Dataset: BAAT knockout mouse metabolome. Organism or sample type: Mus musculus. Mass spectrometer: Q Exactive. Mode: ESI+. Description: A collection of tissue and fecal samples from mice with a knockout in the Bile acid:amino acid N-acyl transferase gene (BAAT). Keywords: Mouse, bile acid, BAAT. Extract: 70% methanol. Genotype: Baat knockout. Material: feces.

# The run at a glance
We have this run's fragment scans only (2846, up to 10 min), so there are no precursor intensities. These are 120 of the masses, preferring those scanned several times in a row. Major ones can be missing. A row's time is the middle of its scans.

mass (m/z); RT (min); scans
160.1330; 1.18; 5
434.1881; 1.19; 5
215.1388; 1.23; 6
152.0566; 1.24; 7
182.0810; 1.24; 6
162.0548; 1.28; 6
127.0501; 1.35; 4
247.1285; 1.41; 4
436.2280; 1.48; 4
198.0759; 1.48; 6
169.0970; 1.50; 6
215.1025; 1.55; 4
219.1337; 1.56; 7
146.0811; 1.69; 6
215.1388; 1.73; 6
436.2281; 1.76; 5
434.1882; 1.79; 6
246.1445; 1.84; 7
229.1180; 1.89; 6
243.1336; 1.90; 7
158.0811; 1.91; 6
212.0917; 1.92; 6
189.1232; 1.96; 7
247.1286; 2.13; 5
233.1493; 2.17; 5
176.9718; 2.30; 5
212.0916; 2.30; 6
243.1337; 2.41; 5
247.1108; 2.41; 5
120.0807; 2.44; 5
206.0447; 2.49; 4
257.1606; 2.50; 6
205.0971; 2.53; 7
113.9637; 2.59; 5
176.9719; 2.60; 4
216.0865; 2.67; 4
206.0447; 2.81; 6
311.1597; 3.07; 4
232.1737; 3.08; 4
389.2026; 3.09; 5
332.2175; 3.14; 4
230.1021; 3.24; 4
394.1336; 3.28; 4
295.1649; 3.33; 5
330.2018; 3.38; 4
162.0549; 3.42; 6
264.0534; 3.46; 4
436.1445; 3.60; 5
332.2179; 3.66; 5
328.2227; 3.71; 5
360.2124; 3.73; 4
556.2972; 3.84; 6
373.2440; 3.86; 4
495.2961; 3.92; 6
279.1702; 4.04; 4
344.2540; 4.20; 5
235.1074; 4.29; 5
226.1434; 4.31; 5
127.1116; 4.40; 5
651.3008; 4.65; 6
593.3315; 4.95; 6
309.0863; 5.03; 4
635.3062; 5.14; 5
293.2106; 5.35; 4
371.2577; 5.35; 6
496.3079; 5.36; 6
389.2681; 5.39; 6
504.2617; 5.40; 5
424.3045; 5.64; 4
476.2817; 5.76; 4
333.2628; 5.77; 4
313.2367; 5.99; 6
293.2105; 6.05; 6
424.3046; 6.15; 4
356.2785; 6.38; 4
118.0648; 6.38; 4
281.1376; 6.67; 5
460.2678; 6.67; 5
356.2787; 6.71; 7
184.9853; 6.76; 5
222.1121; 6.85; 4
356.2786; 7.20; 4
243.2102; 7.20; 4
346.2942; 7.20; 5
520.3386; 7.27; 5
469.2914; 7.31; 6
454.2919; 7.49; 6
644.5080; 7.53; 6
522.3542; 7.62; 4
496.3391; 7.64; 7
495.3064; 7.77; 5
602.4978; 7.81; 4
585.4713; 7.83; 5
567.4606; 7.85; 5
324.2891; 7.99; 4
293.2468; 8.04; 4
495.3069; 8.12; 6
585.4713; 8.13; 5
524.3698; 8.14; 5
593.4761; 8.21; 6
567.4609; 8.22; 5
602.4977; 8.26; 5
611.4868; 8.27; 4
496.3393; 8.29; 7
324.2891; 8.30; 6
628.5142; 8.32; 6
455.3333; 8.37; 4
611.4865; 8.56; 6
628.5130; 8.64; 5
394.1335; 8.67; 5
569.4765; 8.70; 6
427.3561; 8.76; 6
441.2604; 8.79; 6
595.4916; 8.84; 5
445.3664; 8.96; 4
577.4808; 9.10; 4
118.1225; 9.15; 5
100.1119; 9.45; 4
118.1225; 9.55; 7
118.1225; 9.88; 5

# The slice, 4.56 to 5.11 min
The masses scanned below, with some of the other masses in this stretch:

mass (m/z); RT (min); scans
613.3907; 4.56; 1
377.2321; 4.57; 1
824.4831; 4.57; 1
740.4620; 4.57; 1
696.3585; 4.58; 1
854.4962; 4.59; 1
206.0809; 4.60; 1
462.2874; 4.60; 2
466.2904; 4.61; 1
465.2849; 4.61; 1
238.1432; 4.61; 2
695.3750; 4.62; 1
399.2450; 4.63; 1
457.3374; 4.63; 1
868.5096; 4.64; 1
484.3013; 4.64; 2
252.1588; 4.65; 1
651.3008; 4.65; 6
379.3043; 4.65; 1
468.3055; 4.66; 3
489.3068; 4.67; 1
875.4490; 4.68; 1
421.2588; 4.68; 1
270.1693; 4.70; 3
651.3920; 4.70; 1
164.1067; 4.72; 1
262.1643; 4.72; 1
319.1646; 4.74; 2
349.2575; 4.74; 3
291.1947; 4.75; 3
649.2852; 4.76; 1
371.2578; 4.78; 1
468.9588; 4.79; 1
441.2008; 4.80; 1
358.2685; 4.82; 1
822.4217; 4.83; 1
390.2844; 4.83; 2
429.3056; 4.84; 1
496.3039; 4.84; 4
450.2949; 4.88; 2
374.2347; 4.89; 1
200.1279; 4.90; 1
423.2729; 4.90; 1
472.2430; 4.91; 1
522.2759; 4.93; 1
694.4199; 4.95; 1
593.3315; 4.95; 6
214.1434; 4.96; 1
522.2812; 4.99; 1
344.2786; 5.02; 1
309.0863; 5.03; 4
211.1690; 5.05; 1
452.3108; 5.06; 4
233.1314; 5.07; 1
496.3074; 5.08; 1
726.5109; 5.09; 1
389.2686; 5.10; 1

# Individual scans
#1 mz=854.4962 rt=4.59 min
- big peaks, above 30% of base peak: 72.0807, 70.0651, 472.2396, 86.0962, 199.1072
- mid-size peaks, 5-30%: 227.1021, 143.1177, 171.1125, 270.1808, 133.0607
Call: Ion C39H68N9O12+, likely [M+H]+ of C39H67N9O12; structure open. Estimated probability 0.77.
Fragment ions:
70.0651 C4H8N+
72.0807 C4H10N+
86.0962 C5H12N+
133.0607 C4H9N2O3+
143.1177 C7H15N2O+
171.1125 C8H15N2O2+
199.1072 C9H15N2O3+
227.1021 C10H15N2O4+
270.1808 C13H24N3O3+

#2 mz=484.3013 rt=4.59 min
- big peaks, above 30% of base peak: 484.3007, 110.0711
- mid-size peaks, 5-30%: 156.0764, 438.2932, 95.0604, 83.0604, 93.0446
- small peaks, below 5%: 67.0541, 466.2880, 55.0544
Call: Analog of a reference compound (CCCCCCCCCCCC(=O)NC(Cc1c[nH]cn1)C(=O)O); mass difference +146.0579, +C6H10O4. (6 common, 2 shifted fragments) That gives C24H41N3O7 ([M+H]+). The formula is firmer than the structure.
Fragment ions:
67.0541 C5H7+
83.0604 C4H7N2+
93.0446 C5H5N2+
95.0604 C5H7N2+
110.0711 C5H8N3+
156.0764 C6H10N3O2+
484.3007 C24H42N3O7+ precursor

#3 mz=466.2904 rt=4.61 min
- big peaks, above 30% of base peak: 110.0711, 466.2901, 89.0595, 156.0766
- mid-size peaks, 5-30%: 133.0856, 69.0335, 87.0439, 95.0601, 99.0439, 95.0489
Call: Comes out with scan 2, and together they fit one molecule, C24H41N3O7, as [M+H]+ there and [M+H-H2O]+ here. So this ion is probably C24H40N3O6+.
Fragment ions:
69.0335 C4H5O+
87.0439 C4H7O2+
95.0489 C6H7O+
95.0601 C5H7N2+
99.0439 C5H7O2+
110.0711 C5H8N3+
156.0766 C6H10N3O2+
466.2901 C24H40N3O6+ precursor

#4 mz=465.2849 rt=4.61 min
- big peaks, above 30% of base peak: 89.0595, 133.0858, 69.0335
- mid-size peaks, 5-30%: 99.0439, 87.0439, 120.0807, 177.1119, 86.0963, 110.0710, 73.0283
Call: Fragments with one fitting formula: 133.0858 C6H13O3+, 120.0807 C8H10N+, 110.0710 C5H8N3+, 99.0439 C5H7O2+, 89.0595 C4H9O2+, 87.0439 C4H7O2+, 86.0963 C5H12N+, 73.0283 C3H5O2+, 69.0335 C4H5O+.

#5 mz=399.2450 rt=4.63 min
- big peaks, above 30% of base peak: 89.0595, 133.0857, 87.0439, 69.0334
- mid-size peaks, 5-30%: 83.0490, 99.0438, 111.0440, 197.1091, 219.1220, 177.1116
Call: Fragments with one fitting formula: 133.0857 C6H13O3+, 111.0440 C6H7O2+, 99.0438 C5H7O2+, 89.0595 C4H9O2+, 87.0439 C4H7O2+, 83.0490 C5H7O+, 69.0334 C4H5O+.

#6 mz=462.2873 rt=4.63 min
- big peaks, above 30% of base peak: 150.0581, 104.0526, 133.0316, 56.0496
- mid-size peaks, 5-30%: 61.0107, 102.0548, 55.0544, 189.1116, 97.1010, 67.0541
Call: Best ion formula, uncertain: C23H44NO6S+. Estimated probability 0.72.
Fragment ions:
55.0544 C4H7+
56.0496 C3H6N+
61.0107 C2H5S+
67.0541 C5H7+
97.1010 C7H13+
102.0548 C4H8NO2+
104.0526 C4H10NS+
133.0316 C5H9O2S+
150.0581 C5H12NO2S+
189.1116 C9H17O4+

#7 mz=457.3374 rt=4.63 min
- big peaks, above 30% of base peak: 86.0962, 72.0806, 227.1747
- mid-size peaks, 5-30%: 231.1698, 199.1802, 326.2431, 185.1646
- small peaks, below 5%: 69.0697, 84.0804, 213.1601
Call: Ion C23H45N4O5+, likely [M+H]+ of C23H44N4O5; structure open. Estimated probability 0.99.
Fragment ions:
69.0697 C5H9+
72.0806 C4H10N+
86.0962 C5H12N+
185.1646 C10H21N2O+
199.1802 C11H23N2O+
227.1747 C12H23N2O2+
231.1698 C11H23N2O3+
326.2431 C17H32N3O3+

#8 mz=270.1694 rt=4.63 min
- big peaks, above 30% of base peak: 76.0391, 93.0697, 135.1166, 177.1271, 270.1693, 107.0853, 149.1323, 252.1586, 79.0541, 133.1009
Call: Ion C14H24NO4+, likely [M+H]+ of C14H23NO4; structure open. Estimated probability 0.71.
Fragment ions:
76.0391 C2H6NO2+
79.0541 C6H7+
93.0697 C7H9+
107.0853 C8H11+
133.1009 C10H13+
135.1166 C10H15+
149.1323 C11H17+
177.1271 C12H17O+
252.1586 C14H22NO3+
270.1693 C14H24NO4+ precursor
Ranked candidates for C14H23NO4 [M+H]+:
CCCCCC1C(=O)CCC1CC(=O)NCC(=O)O (in silico): 0.12
not listed: 0.88

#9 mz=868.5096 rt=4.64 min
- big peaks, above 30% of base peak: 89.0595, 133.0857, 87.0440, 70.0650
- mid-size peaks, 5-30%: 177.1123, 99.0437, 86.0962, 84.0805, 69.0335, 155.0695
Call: Fragments with one fitting formula: 133.0857 C6H13O3+, 99.0437 C5H7O2+, 89.0595 C4H9O2+, 87.0440 C4H7O2+, 86.0962 C5H12N+, 84.0805 C5H10N+, 70.0650 C4H8N+, 69.0335 C4H5O+.

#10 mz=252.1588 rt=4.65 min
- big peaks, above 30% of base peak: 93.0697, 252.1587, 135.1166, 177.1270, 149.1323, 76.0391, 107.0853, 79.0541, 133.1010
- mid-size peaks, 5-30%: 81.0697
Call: Elutes with scan 8, and the two masses fit one molecule, C14H23NO4, as [M+H]+ there and [M+H-H2O]+ here. So this ion is probably C14H22NO3+.
Fragment ions:
76.0391 C2H6NO2+
79.0541 C6H7+
81.0697 C6H9+
93.0697 C7H9+
107.0853 C8H11+
133.1010 C10H13+
135.1166 C10H15+
149.1323 C11H17+
177.1270 C12H17O+
252.1587 C14H22NO3+ precursor

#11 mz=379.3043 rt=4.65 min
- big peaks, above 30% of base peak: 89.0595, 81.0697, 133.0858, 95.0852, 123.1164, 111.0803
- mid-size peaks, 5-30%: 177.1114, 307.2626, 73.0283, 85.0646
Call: Fragments with one fitting formula: 133.0858 C6H13O3+, 123.1164 C9H15+, 111.0803 C7H11O+, 95.0852 C7H11+, 89.0595 C4H9O2+, 85.0646 C5H9O+, 81.0697 C6H9+, 73.0283 C3H5O2+.

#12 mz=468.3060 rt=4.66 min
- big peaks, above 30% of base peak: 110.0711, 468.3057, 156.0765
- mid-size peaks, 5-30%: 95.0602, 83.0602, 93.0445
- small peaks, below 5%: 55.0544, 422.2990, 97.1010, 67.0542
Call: Ion formula C24H42N3O6+; adduct and structure open. Estimated probability 1.00.
Fragment ions:
83.0602 C4H7N2+
93.0445 C5H5N2+
95.0602 C5H7N2+
110.0711 C5H8N3+
156.0765 C6H10N3O2+
468.3057 C24H42N3O6+ precursor

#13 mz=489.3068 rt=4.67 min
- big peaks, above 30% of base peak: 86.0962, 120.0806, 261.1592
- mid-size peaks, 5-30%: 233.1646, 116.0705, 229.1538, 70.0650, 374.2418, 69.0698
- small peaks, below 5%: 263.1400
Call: Ion C26H41N4O5+, likely [M+H]+ of C26H40N4O5; structure open. Estimated probability 0.99.
Fragment ions:
69.0698 C5H9+
70.0650 C4H8N+
86.0962 C5H12N+
116.0705 C5H10NO2+
120.0806 C8H10N+
229.1538 C11H21N2O3+
233.1646 C14H21N2O+
261.1592 C15H21N2O2+
374.2418 C21H32N3O3+
Ranked candidates for C26H40N4O5 [M+H]+:
CCC(C)C(N)C(=O)NC(Cc1ccccc1)C(=O)NC(C(=O)N1CCCC1C(=O)O)C(C)CC (in silico): 0.09
CCC(C)C(N)C(=O)NC(Cc1ccccc1)C(=O)NC(CC(C)C)C(=O)N1CCCC1C(=O)O (in silico): 0.03
CCC(C)C(NC(=O)C(Cc1ccccc1)NC(=O)C(N)CC(C)C)C(=O)N1CCCC1C(=O)O (in silico): 0.03
not listed: 0.85

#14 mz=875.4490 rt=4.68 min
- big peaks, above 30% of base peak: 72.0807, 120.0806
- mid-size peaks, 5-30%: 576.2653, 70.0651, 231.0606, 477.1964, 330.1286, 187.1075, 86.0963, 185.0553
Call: Ion C41H63N8O13+, likely [M+H]+ of C41H62N8O13; structure open. Estimated probability 0.96.
Fragment ions:
70.0651 C4H8N+
72.0807 C4H10N+
86.0963 C5H12N+
120.0806 C8H10N+
185.0553 C7H9N2O4+
187.1075 C8H15N2O3+
231.0606 C8H11N2O6+
330.1286 C13H20N3O7+

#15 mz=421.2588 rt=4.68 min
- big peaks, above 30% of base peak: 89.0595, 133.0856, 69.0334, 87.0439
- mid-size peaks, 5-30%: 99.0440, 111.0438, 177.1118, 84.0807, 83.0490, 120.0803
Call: Fragments with one fitting formula: 133.0856 C6H13O3+, 120.0803 C8H10N+, 111.0438 C6H7O2+, 99.0440 C5H7O2+, 89.0595 C4H9O2+, 87.0439 C4H7O2+, 84.0807 C5H10N+, 83.0490 C5H7O+, 69.0334 C4H5O+.

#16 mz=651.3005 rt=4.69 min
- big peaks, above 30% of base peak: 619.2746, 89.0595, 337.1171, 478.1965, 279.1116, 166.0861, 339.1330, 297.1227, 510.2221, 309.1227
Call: Ion C34H43N4O9+, likely [M+H]+ of C34H42N4O9; structure open. Estimated probability 0.79.
Fragment ions:
166.0861 C9H12NO2+
279.1116 C17H15N2O2+
297.1227 C17H17N2O3+
309.1227 C18H17N2O3+
337.1171 C19H17N2O4+
339.1330 C19H19N2O4+
478.1965 C26H28N3O6+
510.2221 C27H32N3O7+
619.2746 C33H39N4O8+
Ranked candidates for C34H42N4O9 [M+H]+:
COC(=O)C1C(=O)c2c([nH]c(CC3NC(=O)C(C)=C3CCO)c2C)C1c1[nH]c(CC2NC(=O)C(CCO)=C2C)c(C)c1CCC(=O)O (in silico): 0.06
COC(=O)C1C(=O)c2c([nH]c(Cc3[nH]c(C=O)c(C)c3CCO)c2C)C1c1[nH]c(CC2NC(=O)C(CO)C2C)c(C)c1CCC(=O)O (in silico): 0.04
not listed: 0.90

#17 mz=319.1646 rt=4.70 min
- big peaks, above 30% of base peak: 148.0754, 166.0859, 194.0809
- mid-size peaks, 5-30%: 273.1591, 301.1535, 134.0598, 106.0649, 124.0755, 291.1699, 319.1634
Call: Ion C17H23N2O4+, likely [M+H]+ of C17H22N2O4; structure open. Estimated probability 0.85.
Fragment ions:
106.0649 C7H8N+
124.0755 C7H10NO+
134.0598 C8H8NO+
148.0754 C9H10NO+
166.0859 C9H12NO2+
194.0809 C10H12NO3+
273.1591 C16H21N2O2+
291.1699 C16H23N2O3+
301.1535 C17H21N2O3+
319.1634 C17H23N2O4+ precursor

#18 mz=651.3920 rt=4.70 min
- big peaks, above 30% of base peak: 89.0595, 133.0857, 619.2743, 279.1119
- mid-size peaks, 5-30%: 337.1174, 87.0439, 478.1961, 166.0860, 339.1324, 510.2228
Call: Fragments with one fitting formula: 133.0857 C6H13O3+, 89.0595 C4H9O2+, 87.0439 C4H7O2+.

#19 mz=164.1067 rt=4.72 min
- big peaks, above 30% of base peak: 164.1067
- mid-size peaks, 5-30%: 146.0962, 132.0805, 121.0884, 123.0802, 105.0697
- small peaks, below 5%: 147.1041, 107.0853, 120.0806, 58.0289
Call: Ion formula C10H14NO+; adduct and structure open. Estimated probability 1.00. Class: Benzene and substituted derivatives.
Fragment ions:
58.0289 C2H4NO+
105.0697 C8H9+
107.0853 C8H11+
120.0806 C8H10N+
121.0884 C8H11N+•
123.0802 C8H11O+
132.0805 C9H10N+
146.0962 C10H12N+
147.1041 C10H13N+•
164.1067 C10H14NO+ precursor

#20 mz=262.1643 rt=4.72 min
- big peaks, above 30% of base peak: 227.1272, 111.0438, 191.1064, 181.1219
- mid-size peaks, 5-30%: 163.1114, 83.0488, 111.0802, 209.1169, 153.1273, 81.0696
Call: Ion C12H24NO5+, likely [M+NH4]+ of C12H20O5; structure open. Estimated probability 0.97.
Fragment ions:
81.0696 C6H9+
83.0488 C5H7O+
111.0438 C6H7O2+
111.0802 C7H11O+
153.1273 C10H17O+
163.1114 C11H15O+
181.1219 C11H17O2+
191.1064 C12H15O2+
209.1169 C12H17O3+
227.1272 C12H19O4+

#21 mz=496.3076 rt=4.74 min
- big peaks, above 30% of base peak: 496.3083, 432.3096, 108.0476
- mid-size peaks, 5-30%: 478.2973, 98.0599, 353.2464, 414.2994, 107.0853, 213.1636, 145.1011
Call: Ion formula C27H46NO5S+; adduct and structure open. Estimated probability 0.99. Class: Steroids and steroid derivatives.
Fragment ions:
98.0599 C5H8NO+
107.0853 C8H11+
108.0476 C3H10NOS+
145.1011 C11H13+
213.1636 C16H21+
353.2464 C24H33O2+
414.2994 C26H40NO3+
432.3096 C26H42NO4+
478.2973 C27H44NO4S+
496.3083 C27H46NO5S+ precursor

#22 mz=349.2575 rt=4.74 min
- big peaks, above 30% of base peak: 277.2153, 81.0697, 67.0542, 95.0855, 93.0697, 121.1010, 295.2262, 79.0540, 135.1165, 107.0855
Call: Ion C18H37O6+, likely [M+H]+ of C18H36O6; structure open. Estimated probability 0.99. Class: Fatty Acyls.
Fragment ions:
67.0542 C5H7+
79.0540 C6H7+
81.0697 C6H9+
93.0697 C7H9+
95.0855 C7H11+
107.0855 C8H11+
121.1010 C9H13+
135.1165 C10H15+
277.2153 C18H29O2+
295.2262 C18H31O3+
Ranked candidates for C18H36O6 [M+H]+:
9,10,12,13-Tetrahydroxyoctadecanoic acid, CCCCCC(O)C(O)CC(O)C(O)CCCCCCCC(=O)O: 0.19
O=C(O)CCCCCCCC(O)CCC(O)C(O)CCCCCO (in silico): 0.05
not listed: 0.76

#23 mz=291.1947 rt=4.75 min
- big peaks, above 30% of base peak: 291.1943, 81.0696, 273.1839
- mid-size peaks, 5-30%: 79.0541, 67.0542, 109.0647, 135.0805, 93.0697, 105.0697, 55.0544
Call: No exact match. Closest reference: FA 18:3;O2 ([M+H-H2O]+ 293.2111), shifted by -2.0157 (-H2). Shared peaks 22, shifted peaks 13. Ion formula C18H27O3+. The link is tentative.
Fragment ions:
55.0544 C4H7+
67.0542 C5H7+
79.0541 C6H7+
81.0696 C6H9+
93.0697 C7H9+
105.0697 C8H9+
109.0647 C7H9O+
135.0805 C9H11O+
273.1839 C18H25O2+
291.1943 C18H27O3+ precursor

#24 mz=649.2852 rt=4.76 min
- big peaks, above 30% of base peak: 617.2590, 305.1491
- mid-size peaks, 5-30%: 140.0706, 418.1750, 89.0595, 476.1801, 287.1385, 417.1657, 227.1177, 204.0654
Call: Best ion formula, uncertain: C34H41N4O9+. Estimated probability 0.71.
Fragment ions:
140.0706 C7H10NO2+
204.0654 C11H10NO3+
227.1177 C14H15N2O+
287.1385 C16H19N2O3+
305.1491 C16H21N2O4+
417.1657 C21H25N2O7+
418.1750 C24H24N3O4+
476.1801 C26H26N3O6+
617.2590 C33H37N4O8+

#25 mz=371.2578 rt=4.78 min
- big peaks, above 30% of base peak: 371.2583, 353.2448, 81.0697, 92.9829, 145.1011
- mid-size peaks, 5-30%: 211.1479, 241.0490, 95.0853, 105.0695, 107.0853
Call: Fragments with one fitting formula: 145.1011 C11H13+, 107.0853 C8H11+, 105.0695 C8H9+, 95.0853 C7H11+, 81.0697 C6H9+.

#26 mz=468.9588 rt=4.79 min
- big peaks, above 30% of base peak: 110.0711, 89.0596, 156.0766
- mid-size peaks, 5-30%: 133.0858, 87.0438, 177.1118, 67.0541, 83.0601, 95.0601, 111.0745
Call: Fragments with one fitting formula: 156.0766 C6H10N3O2+, 133.0858 C6H13O3+, 110.0711 C5H8N3+, 95.0601 C5H7N2+, 89.0596 C4H9O2+, 87.0438 C4H7O2+, 83.0601 C4H7N2+, 67.0541 C5H7+.

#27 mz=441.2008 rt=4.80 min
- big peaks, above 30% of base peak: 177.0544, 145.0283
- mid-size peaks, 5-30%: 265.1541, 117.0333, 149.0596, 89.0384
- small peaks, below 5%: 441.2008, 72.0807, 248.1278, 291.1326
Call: Tentative: Diferuloyl putrescine (C24H28N2O6, [M+H]+), COc1cc(C=CC(=O)NCCCCNC(=O)C=Cc2ccc(O)c(OC)c2)ccc1O, or a close isomer.
Fragment ions:
117.0333 C8H5O+
145.0283 C9H5O2+
149.0596 C9H9O2+
177.0544 C10H9O3+
248.1278 C14H18NO3+
265.1541 C14H21N2O3+
441.2008 C24H29N2O6+ precursor

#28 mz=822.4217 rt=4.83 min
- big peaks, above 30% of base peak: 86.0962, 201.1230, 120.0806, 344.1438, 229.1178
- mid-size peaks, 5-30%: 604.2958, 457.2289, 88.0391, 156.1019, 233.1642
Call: Ion C38H60N7O13+, likely [M+H]+ of C38H59N7O13; structure open. Estimated probability 0.96.
Fragment ions:
86.0962 C5H12N+
88.0391 C3H6NO2+
120.0806 C8H10N+
156.1019 C8H14NO2+
201.1230 C9H17N2O3+
229.1178 C10H17N2O4+
233.1642 C14H21N2O+

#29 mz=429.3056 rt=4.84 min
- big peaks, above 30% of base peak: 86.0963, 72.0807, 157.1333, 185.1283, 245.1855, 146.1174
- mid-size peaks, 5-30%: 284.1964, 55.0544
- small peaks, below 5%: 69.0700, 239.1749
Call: Ion C21H41N4O5+, likely [M+H]+ of C21H40N4O5; structure open. Estimated probability 0.99.
Fragment ions:
55.0544 C4H7+
69.0700 C5H9+
72.0807 C4H10N+
86.0963 C5H12N+
146.1174 C7H16NO2+
157.1333 C8H17N2O+
185.1283 C9H17N2O2+
239.1749 C13H23N2O2+
245.1855 C12H25N2O3+
284.1964 C14H26N3O3+

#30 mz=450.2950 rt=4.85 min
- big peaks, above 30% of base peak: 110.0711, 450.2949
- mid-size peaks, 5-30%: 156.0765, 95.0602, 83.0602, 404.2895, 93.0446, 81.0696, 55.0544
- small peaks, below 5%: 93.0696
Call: Ion C24H40N3O5+, likely [M+H]+ of C24H39N3O5; structure open. Estimated probability 0.78.
Fragment ions:
55.0544 C4H7+
81.0696 C6H9+
83.0602 C4H7N2+
93.0446 C5H5N2+
93.0696 C7H9+
95.0602 C5H7N2+
110.0711 C5H8N3+
156.0765 C6H10N3O2+
404.2895 C23H38N3O3+
450.2949 C24H40N3O5+ precursor

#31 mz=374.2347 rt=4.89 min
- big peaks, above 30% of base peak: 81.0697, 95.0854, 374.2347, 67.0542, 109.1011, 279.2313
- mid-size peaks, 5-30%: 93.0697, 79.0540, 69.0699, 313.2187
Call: Ranked ion formulas (unconfirmed): C19H36NO4S+ 0.88. The first would be C19H35NO4S as [M+H]+. Assuming C19H36NO4S+: peaks explained: 313.2187 C18H33O2S+, 279.2313 C18H31O2+, 109.1011 C8H13+, 95.0854 C7H11+, 93.0697 C7H9+, 81.0697 C6H9+, 79.0540 C6H7+, 69.0699 C5H9+, 67.0542 C5H7+.

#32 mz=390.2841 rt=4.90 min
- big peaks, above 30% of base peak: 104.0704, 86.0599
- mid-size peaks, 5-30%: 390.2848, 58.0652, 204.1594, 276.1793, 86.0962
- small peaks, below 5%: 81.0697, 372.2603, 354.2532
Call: Best ion formula, uncertain: C20H40NO6+. A better scan would help confirm this. Estimated probability 0.73.
Fragment ions:
58.0652 C3H8N+
86.0599 C4H8NO+
86.0962 C5H12N+
104.0704 C4H10NO2+
204.1594 C10H22NO3+
276.1793 C13H26NO5+
390.2848 C20H40NO6+ precursor

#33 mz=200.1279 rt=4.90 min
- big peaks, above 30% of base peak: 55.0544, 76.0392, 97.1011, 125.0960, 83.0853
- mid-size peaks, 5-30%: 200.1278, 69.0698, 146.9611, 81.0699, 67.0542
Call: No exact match. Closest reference: 3-hydroxynonanoyl glycine, CCCCCCC(O)CC(=O)NCC(=O)O ([M+H-H2O]+ 214.1438), shifted by -14.0157 (-CH2). (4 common, 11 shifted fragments) That gives C10H18NO3+. The link is tentative.
Fragment ions:
55.0544 C4H7+
67.0542 C5H7+
69.0698 C5H9+
76.0392 C2H6NO2+
81.0699 C6H9+
83.0853 C6H11+
97.1011 C7H13+
125.0960 C8H13O+
200.1278 C10H18NO3+ precursor

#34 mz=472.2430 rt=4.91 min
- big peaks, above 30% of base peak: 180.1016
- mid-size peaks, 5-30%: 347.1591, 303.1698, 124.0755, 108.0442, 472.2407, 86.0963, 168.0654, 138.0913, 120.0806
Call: Best ion formula, uncertain: C25H34N3O6+. This ion alone may not settle the call. Estimated probability 0.77.
Fragment ions:
86.0963 C5H12N+
108.0442 C6H6NO+
120.0806 C8H10N+
124.0755 C7H10NO+
138.0913 C8H12NO+
168.0654 C8H10NO3+
180.1016 C10H14NO2+
303.1698 C17H23N2O3+
347.1591 C18H23N2O5+
472.2407 C25H34N3O6+ precursor

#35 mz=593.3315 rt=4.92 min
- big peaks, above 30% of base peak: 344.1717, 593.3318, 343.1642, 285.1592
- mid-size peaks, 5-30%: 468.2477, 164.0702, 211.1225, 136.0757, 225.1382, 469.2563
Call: Ion C33H45N4O6+, likely [M+H]+ of C33H44N4O6; structure open. Estimated probability 0.74.
Fragment ions:
136.0757 C8H10NO+
164.0702 C9H10NO2+
211.1225 C14H15N2+
225.1382 C15H17N2+
285.1592 C17H21N2O2+
343.1642 C19H23N2O4+
344.1717 C19H24N2O4+•
468.2477 C26H34N3O5+
593.3318 C33H45N4O6+ precursor
Ranked candidates for C33H44N4O6 [M+H]+:
CCC1=C(C)C(CC2=NC(=Cc3[nH]c(CC4NC(=O)C(C)C4CC)c(C)c3CCC(=O)O)C(CCC(=O)O)=C2C)NC1=O (in silico): 0.17
not listed: 0.83

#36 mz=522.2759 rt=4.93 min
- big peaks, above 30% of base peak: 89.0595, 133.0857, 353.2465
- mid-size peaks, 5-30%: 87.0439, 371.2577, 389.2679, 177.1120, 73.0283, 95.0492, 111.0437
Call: Fragments with one fitting formula: 133.0857 C6H13O3+, 111.0437 C6H7O2+, 95.0492 C6H7O+, 89.0595 C4H9O2+, 87.0439 C4H7O2+, 73.0283 C3H5O2+.

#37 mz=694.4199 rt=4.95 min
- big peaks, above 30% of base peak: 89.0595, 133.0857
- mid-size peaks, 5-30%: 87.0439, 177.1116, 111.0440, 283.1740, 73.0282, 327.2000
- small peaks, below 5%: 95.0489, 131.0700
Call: Best ion formula, uncertain: C30H64NO16+. Estimated probability 0.57.
Fragment ions:
73.0282 C3H5O2+
87.0439 C4H7O2+
89.0595 C4H9O2+
95.0489 C6H7O+
111.0440 C6H7O2+
131.0700 C6H11O3+
133.0857 C6H13O3+
177.1116 C8H17O4+
283.1740 C12H27O7+
327.2000 C14H31O8+
Ranked candidates for C30H60O16 [M+NH4]+:
OCCOCCOCCOCCOCCOCCOCCOC=COCCOCCOCCOCCOCCOCCOCCO (in silico): 0.12
not listed: 0.88

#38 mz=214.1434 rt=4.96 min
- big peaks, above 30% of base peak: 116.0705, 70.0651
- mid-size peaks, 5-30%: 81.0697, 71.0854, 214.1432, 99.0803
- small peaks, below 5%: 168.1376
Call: Ion C11H20NO3+, likely [M+H]+ of C11H19NO3; structure open. Estimated probability 0.98.
Fragment ions:
70.0651 C4H8N+
71.0854 C5H11+
81.0697 C6H9+
99.0803 C6H11O+
116.0705 C5H10NO2+
168.1376 C10H18NO+
214.1432 C11H20NO3+ precursor
Ranked candidates for C11H19NO3 [M+H]+:
1-(4-methylpentanoyl)pyrrolidine-2-carboxylic acid, CC(C)CCC(=O)N1CCCC1C(=O)O (in silico): 0.11
1-hexanoylpyrrolidine-2-carboxylic acid, CCCCCC(=O)N1CCCC1C(=O)O: 0.08
not listed: 0.81

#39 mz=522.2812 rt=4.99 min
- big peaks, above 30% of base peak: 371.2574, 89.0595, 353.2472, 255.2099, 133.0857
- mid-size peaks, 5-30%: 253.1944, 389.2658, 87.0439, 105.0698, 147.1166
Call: Fragments with one fitting formula: 147.1166 C11H15+, 133.0857 C6H13O3+, 105.0698 C8H9+, 89.0595 C4H9O2+, 87.0439 C4H7O2+. Ranked ion formulas (unconfirmed): C24H45NO9P+ 0.39.

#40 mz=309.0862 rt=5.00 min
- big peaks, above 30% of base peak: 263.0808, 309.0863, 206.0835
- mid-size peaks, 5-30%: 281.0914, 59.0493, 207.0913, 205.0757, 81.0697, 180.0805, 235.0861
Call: Likely Flazin, O=C(O)c1cc2c([nH]c3ccccc32)c(-c2ccc(CO)o2)n1 (C17H12N2O4, [M+H]+). Estimated probability 0.72.
Fragment ions:
180.0805 C13H10N+
205.0757 C14H9N2+
206.0835 C14H10N2+•
207.0913 C14H11N2+
235.0861 C15H11N2O+
263.0808 C16H11N2O2+
281.0914 C16H13N2O3+
309.0863 C17H13N2O4+ precursor
Ranked candidates for C17H12N2O4 [M+H]+:
Flazin, O=C(O)c1cc2c([nH]c3ccccc32)c(-c2ccc(CO)o2)n1: 0.72
not listed: 0.28

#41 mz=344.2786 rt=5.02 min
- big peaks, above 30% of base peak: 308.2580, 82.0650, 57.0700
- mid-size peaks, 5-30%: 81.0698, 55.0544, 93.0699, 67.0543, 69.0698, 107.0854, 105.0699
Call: Ion formula C19H38NO4+; adduct and structure open. Estimated probability 0.99.
Fragment ions:
55.0544 C4H7+
57.0700 C4H9+
67.0543 C5H7+
69.0698 C5H9+
81.0698 C6H9+
82.0650 C5H8N+
93.0699 C7H9+
105.0699 C8H9+
107.0854 C8H11+
308.2580 C19H34NO2+

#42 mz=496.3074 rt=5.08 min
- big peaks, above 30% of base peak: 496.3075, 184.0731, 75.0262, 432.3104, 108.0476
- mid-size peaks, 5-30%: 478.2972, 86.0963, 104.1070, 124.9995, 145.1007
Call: Precursor loses H2O to 478.2972. Ranked ion formulas (unconfirmed): C27H46NO5S+ 0.87. Assuming C27H46NO5S+: peaks explained: 478.2972 C27H44NO4S+, 432.3104 C26H42NO4+, 145.1007 C11H13+, 108.0476 C3H10NOS+, 104.1070 C5H14NO+, 86.0963 C5H12N+, 75.0262 C3H7S+.

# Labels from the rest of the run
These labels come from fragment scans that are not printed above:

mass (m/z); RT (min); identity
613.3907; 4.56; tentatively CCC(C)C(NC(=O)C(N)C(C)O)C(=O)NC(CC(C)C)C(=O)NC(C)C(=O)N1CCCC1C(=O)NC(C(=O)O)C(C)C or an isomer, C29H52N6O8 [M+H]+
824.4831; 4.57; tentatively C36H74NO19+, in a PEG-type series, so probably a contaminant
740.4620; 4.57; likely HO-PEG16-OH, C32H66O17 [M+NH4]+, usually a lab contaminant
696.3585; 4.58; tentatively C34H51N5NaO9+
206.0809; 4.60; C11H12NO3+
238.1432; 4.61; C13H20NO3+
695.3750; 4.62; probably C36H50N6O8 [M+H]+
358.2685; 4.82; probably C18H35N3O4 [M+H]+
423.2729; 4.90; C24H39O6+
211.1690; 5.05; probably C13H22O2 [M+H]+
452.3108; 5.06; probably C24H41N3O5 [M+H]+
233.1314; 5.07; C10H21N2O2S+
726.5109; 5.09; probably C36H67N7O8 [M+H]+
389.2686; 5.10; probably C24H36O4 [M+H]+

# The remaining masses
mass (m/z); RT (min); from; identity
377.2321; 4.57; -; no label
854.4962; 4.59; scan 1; probably C39H67N9O12 [M+H]+
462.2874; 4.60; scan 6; tentatively C23H44NO6S+
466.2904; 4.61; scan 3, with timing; probably [M+H-H2O]+ of the molecule that gives 484.3013 (C24H41N3O7)
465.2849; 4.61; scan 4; no label
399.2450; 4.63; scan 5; no label
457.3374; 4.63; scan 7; probably C23H44N4O5 [M+H]+
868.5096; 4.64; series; probably a PEG-type polymer or detergent, in a series 44.026 Da apart in neutral mass
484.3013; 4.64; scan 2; probably C24H41N3O7 [M+H]+
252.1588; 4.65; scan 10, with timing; probably [M+H-H2O]+ of the molecule that gives 270.1693 (C14H23NO4)
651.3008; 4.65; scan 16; probably C34H42N4O9 [M+H]+
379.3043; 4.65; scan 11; no label
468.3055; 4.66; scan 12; C24H42N3O6+
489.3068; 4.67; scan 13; probably C26H40N4O5 [M+H]+
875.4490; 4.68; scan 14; probably C41H62N8O13 [M+H]+
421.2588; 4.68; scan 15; no label
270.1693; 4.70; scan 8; probably C14H23NO4 [M+H]+
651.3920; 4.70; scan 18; no label
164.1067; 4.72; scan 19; C10H14NO+
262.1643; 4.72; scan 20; probably C12H20O5 [M+NH4]+
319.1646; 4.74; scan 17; probably C17H22N2O4 [M+H]+
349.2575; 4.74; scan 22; probably C18H36O6 [M+H]+
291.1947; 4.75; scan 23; C18H27O3+
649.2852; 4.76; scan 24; tentatively C34H41N4O9+
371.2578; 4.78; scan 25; no label
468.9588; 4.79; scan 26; no label
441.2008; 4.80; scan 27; tentatively Diferuloyl putrescine or an isomer, C24H28N2O6 [M+H]+
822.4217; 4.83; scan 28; probably C38H59N7O13 [M+H]+
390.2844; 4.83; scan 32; tentatively C20H40NO6+
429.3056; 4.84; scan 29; probably C21H40N4O5 [M+H]+
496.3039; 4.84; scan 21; C27H46NO5S+
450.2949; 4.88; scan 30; probably C24H39N3O5 [M+H]+
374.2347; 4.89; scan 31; no label
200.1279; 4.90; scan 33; C10H18NO3+
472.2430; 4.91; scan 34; tentatively C25H34N3O6+
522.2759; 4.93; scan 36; no label
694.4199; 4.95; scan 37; tentatively C30H64NO16+
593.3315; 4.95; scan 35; probably C33H44N4O6 [M+H]+
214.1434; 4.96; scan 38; probably C11H19NO3 [M+H]+
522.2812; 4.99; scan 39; no label
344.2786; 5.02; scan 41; C19H38NO4+
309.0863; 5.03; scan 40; likely Flazin, C17H12N2O4 [M+H]+
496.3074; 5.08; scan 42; no label

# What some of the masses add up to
- At 4.64 min, 2 masses probably come from one molecule, C24H41N3O7: 484.3013 [M+H]+ and 466.2904 [M+H-H2O]+.
- At 4.70 min, 2 masses probably come from one molecule, C14H23NO4: 270.1693 [M+H]+ and 252.1588 [M+H-H2O]+.